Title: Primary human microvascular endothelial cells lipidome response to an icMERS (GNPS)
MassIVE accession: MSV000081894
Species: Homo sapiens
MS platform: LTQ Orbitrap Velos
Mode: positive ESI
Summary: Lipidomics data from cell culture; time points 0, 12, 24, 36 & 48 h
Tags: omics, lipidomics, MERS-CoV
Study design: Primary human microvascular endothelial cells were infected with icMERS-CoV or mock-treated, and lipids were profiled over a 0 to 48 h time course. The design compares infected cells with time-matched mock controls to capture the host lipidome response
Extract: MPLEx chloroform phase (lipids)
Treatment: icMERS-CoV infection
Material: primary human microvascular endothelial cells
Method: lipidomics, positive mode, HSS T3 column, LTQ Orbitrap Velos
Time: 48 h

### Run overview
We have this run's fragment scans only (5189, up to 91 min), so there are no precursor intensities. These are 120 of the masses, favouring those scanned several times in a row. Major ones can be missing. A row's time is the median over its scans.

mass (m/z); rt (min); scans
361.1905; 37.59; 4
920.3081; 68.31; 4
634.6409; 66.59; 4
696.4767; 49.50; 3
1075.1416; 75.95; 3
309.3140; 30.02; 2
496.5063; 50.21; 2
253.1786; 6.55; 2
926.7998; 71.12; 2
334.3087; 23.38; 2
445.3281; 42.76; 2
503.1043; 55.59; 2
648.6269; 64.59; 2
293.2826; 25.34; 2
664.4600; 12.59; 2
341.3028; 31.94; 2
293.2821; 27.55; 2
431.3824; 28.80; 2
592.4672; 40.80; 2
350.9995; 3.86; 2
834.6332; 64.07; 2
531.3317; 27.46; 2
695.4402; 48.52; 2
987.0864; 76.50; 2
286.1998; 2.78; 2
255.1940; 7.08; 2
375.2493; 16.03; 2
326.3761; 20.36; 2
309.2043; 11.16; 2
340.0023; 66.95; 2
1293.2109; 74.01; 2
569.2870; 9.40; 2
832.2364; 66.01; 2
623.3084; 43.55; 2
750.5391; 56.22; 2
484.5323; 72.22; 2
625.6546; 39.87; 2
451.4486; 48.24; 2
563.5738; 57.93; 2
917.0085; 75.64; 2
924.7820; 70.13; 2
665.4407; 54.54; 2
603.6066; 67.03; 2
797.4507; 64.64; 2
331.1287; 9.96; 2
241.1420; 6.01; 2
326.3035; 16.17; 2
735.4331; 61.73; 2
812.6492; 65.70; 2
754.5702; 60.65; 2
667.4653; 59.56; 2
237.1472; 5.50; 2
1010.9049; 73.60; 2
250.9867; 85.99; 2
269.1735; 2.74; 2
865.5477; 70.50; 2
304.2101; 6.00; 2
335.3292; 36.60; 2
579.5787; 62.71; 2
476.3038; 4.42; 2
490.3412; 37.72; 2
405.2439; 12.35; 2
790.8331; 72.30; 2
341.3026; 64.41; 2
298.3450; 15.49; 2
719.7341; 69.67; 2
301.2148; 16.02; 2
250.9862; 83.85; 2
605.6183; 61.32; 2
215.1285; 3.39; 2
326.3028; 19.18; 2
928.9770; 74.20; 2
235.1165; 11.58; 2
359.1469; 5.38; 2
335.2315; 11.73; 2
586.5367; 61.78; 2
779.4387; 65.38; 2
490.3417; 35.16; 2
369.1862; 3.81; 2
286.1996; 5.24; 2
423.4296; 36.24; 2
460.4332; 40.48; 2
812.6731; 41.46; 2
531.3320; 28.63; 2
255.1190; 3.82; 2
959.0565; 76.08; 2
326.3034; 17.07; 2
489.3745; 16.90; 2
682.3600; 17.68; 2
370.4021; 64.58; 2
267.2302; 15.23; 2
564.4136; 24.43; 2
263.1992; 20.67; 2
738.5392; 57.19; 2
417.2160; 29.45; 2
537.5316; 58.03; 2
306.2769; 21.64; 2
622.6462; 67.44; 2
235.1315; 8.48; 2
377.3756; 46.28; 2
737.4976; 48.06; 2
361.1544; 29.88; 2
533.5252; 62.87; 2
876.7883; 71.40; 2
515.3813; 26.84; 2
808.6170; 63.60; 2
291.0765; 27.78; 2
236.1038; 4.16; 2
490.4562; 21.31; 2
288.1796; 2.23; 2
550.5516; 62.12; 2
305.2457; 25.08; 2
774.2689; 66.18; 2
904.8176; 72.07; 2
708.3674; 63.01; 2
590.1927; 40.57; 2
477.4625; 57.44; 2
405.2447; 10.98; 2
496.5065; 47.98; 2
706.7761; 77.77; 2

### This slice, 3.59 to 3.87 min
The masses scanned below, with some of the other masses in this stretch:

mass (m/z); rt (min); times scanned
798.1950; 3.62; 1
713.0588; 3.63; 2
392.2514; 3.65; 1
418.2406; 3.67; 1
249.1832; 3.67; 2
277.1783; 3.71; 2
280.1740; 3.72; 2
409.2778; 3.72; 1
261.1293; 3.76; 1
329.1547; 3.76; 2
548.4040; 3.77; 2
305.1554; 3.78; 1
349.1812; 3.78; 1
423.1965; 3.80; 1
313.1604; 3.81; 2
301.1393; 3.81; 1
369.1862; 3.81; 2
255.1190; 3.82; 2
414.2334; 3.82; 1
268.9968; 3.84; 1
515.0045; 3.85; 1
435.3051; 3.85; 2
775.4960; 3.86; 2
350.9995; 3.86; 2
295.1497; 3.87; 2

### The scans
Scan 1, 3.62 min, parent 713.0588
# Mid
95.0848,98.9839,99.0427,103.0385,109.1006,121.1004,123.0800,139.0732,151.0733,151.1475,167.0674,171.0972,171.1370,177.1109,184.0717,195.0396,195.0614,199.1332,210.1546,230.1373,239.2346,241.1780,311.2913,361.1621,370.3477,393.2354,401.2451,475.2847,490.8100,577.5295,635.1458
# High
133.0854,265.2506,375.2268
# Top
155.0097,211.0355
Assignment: By mass alone: 151.1475 C11H19+, 133.0854 C6H13O3+, 123.0800 C8H11O+, 121.1004 C9H13+, 109.1006 C8H13+, 103.0385 C4H7O3+, 95.0848 C7H11+. Commonly read as 133.0854 (polyethylene glycol unit), though other structures fit. No confident formula. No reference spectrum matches.

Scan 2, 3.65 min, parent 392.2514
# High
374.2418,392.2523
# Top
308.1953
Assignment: Likely formula C21H33N3O4 ([M+H]+, ion C21H34N3O4+). Likely class: Benzene and substituted derivatives.
Chance of each structure for C21H33N3O4 [M+H]+: CC(C)(C)C(=O)Nc1cc(NC(=O)C(C)(C)C)c(O)c(NC(=O)C(C)(C)C)c1 (in silico), p=4%; CC(C)CC(=O)Nc1cc(NC(=O)CC(C)C)c(O)c(NC(=O)CC(C)C)c1 (in silico), p=4%; CCCCC(=O)Nc1cc(NC(=O)CCCC)c(O)c(NC(=O)CCCC)c1 (in silico), p=3%; other, p=89%
Peak formulas, by exact mass: m/z 392.2523 C21H34N3O4+ (precursor); m/z 374.2418 C21H32N3O3+ (loss of H2O); m/z 308.1953 C16H26N3O3+ (loss of C5H8O)

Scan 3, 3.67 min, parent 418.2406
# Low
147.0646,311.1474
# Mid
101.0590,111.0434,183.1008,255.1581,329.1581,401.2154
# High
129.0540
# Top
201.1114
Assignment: Formula C20H32O8, ion [M+NH4]+. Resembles (AA-BD)2 cylic (O=C1CCCCC(=O)OCCCCOC(=O)CCCCC(=O)OCCCCO1) but not peak for peak; possibly an isomer.
Peak formulas, by exact mass: m/z 401.2154 C20H33O8+ (loss of NH3); m/z 255.1581 C14H23O4+; m/z 201.1114 C10H17O4+; m/z 183.1008 C10H15O3+; m/z 147.0646 C6H11O4+; m/z 129.0540 C6H9O3+; m/z 111.0434 C6H7O2+; m/z 101.0590 C5H9O2+

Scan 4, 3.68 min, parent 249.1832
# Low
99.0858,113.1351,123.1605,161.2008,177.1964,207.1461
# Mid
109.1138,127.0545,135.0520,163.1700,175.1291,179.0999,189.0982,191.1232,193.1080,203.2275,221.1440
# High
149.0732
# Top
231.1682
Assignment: Ion formula C16H25O2+; adduct and structure open. A better scan would help confirm this. Some main peaks are unassigned, so the spectrum may be mixed.

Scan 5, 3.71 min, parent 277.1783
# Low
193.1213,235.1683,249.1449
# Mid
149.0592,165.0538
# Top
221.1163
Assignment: Ion formula C17H25O3+; adduct and structure open.
Peak formulas, by exact mass: m/z 221.1163 C13H17O3+ (loss of C4H8); m/z 165.0538 C9H9O3+; m/z 149.0592 C9H9O2+

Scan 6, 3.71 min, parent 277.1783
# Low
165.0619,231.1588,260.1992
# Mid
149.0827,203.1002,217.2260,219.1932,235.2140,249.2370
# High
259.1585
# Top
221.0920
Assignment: Ion formula C17H25O3+; adduct and structure open. A better scan would help confirm this. Some main peaks are unassigned, so the spectrum may be mixed.

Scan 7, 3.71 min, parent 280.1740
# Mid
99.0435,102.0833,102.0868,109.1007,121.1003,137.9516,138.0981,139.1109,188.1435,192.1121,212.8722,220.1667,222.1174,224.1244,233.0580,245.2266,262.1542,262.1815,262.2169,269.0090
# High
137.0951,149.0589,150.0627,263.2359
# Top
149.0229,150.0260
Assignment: By mass alone: 121.1003 C9H13+, 109.1007 C8H13+. No confident formula. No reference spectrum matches.

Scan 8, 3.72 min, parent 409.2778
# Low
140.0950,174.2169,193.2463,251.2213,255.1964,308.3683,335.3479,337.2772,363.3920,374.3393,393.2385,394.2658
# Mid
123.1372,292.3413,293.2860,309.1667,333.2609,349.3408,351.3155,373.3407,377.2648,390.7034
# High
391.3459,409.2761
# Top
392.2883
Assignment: Best ion formula, uncertain: C21H37N4O4+. This ion alone may not settle the call. Some main peaks are unassigned, so the spectrum may be mixed.

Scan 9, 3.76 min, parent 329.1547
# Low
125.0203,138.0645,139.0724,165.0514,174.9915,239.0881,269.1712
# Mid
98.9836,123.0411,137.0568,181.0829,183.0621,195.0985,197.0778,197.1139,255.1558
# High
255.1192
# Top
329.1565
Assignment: Best ion formula, uncertain: C14H26NaO7+. This ion alone may not settle the call.
Peak formulas, by exact mass: m/z 329.1565 C14H26NaO7+ (precursor); m/z 255.1558 C12H24NaO4+ (loss of C2H2O3); m/z 255.1192 C11H20NaO5+ (loss of C3H6O2); m/z 239.0881 C10H16NaO5+ (loss of C4H10O2); m/z 197.1139 C9H18NaO3+; m/z 197.0778 C8H14NaO4+; m/z 195.0985 C9H16NaO3+; m/z 183.0621 C7H12NaO4+; m/z 181.0829 C8H14NaO3+; m/z 165.0514 C7H10NaO3+; m/z 139.0724 C6H12NaO2+; m/z 137.0568 C6H10NaO2+; m/z 125.0203 C4H6NaO3+; m/z 123.0411 C5H8NaO2+

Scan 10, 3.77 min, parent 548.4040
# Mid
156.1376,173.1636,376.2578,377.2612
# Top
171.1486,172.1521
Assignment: By mass alone: 171.1486 C9H19N2O+, 156.1376 C9H18NO+. No confident formula. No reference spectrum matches.

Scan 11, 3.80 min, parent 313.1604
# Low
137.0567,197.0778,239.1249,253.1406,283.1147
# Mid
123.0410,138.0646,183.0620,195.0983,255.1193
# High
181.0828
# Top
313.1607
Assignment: Likely formula C14H26O6 ([M+Na]+, ion C14H26NaO6+).
Peak formulas, by exact mass: m/z 313.1607 C14H26NaO6+ (precursor); m/z 255.1193 C11H20NaO5+ (loss of C3H6O); m/z 239.1249 C11H20NaO4+ (loss of C3H6O2); m/z 197.0778 C8H14NaO4+; m/z 195.0983 C9H16NaO3+; m/z 183.0620 C7H12NaO4+; m/z 181.0828 C8H14NaO3+; m/z 137.0567 C6H10NaO2+; m/z 123.0410 C5H8NaO2+

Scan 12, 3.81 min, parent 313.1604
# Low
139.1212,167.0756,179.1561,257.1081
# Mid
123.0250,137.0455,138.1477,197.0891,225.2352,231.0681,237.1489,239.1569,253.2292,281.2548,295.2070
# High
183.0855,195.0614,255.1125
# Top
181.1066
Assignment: Likely formula C14H26O6 ([M+Na]+, ion C14H26NaO6+). A better scan would help confirm this.
Peak formulas, by exact mass: m/z 195.0614 C8H12NaO4+; m/z 183.0855 C6H15O6+; m/z 181.1066 C7H17O5+

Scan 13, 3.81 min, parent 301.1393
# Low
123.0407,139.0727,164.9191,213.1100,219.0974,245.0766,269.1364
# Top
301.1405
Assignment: Best ion formula, uncertain: C16H22NaO4+.

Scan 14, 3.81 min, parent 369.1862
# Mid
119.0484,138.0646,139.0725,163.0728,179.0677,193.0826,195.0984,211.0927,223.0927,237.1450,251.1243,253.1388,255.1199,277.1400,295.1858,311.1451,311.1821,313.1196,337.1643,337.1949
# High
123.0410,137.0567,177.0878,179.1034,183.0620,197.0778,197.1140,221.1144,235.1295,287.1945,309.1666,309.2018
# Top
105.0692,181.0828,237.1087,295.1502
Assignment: Losses from the precursor: C2H4O2 to 309.1666, C2H2O3 to 295.1858, C5H8O4 to 237.1450. By mass alone: 105.0692 C8H9+. Ranked ion formulas (unconfirmed): C17H30NaO7+, score 0.08. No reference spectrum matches.

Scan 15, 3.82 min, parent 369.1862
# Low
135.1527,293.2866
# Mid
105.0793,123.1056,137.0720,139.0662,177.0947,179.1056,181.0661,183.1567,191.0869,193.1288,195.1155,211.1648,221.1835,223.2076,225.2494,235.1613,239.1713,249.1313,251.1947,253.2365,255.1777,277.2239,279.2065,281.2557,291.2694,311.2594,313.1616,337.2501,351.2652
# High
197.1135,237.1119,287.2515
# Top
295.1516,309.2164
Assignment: Best ion formula, uncertain: C17H30NaO7+. A better scan would help confirm this. Some main peaks are unassigned, so the spectrum may be mixed.

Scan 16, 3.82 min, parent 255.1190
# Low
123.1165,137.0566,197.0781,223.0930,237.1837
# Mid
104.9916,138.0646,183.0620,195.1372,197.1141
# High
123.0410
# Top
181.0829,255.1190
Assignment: Best ion formula, uncertain: C11H20NaO5+.
Peak formulas, by exact mass: m/z 255.1190 C11H20NaO5+ (precursor); m/z 223.0930 C10H16NaO4+ (loss of CH4O); m/z 197.1141 C9H18NaO3+ (loss of C2H2O2); m/z 197.0781 C8H14NaO4+ (loss of C3H6O); m/z 183.0620 C7H12NaO4+ (loss of C4H8O); m/z 181.0829 C8H14NaO3+ (loss of C3H6O2); m/z 137.0566 C6H10NaO2+; m/z 123.0410 C5H8NaO2+

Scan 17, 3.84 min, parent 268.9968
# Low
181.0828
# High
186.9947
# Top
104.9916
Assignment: Probably not a sample metabolite as such: salt cluster ion, C6H9O6Na4+. A better scan would help confirm this.

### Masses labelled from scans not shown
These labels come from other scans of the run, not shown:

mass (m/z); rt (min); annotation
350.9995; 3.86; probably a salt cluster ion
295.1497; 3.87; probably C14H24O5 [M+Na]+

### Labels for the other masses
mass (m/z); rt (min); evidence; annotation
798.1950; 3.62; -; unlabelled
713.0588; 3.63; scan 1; unlabelled
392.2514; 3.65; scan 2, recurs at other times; probably C21H33N3O4 [M+H]+ (perhaps background, or a peak's tail)
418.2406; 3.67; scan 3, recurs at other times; tentatively (AA-BD)2 cylic or an isomer, C20H32O8 [M+NH4]+, usually a lab contaminant (perhaps background, or a peak's tail)
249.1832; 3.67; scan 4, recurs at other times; probably C16H25O2+ (the spectrum may be mixed) (perhaps background, or a peak's tail)
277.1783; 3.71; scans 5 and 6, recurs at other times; C17H25O3+ (perhaps background, or a peak's tail)
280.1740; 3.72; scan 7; unlabelled
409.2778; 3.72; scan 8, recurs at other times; tentatively C21H37N4O4+ (the spectrum may be mixed) (perhaps background, or a peak's tail)
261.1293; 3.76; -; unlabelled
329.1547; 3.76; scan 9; tentatively C14H26NaO7+
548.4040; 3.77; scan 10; unlabelled
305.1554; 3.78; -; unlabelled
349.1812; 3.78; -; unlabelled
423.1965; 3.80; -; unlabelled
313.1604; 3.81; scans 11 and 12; probably C14H26O6 [M+Na]+
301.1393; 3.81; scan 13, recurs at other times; tentatively C16H22NaO4+ (perhaps background, or a peak's tail)
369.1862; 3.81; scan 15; tentatively C17H30NaO7+ (the spectrum may be mixed)
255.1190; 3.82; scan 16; tentatively C11H20NaO5+
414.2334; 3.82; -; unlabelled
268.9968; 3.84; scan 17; probably a salt cluster ion
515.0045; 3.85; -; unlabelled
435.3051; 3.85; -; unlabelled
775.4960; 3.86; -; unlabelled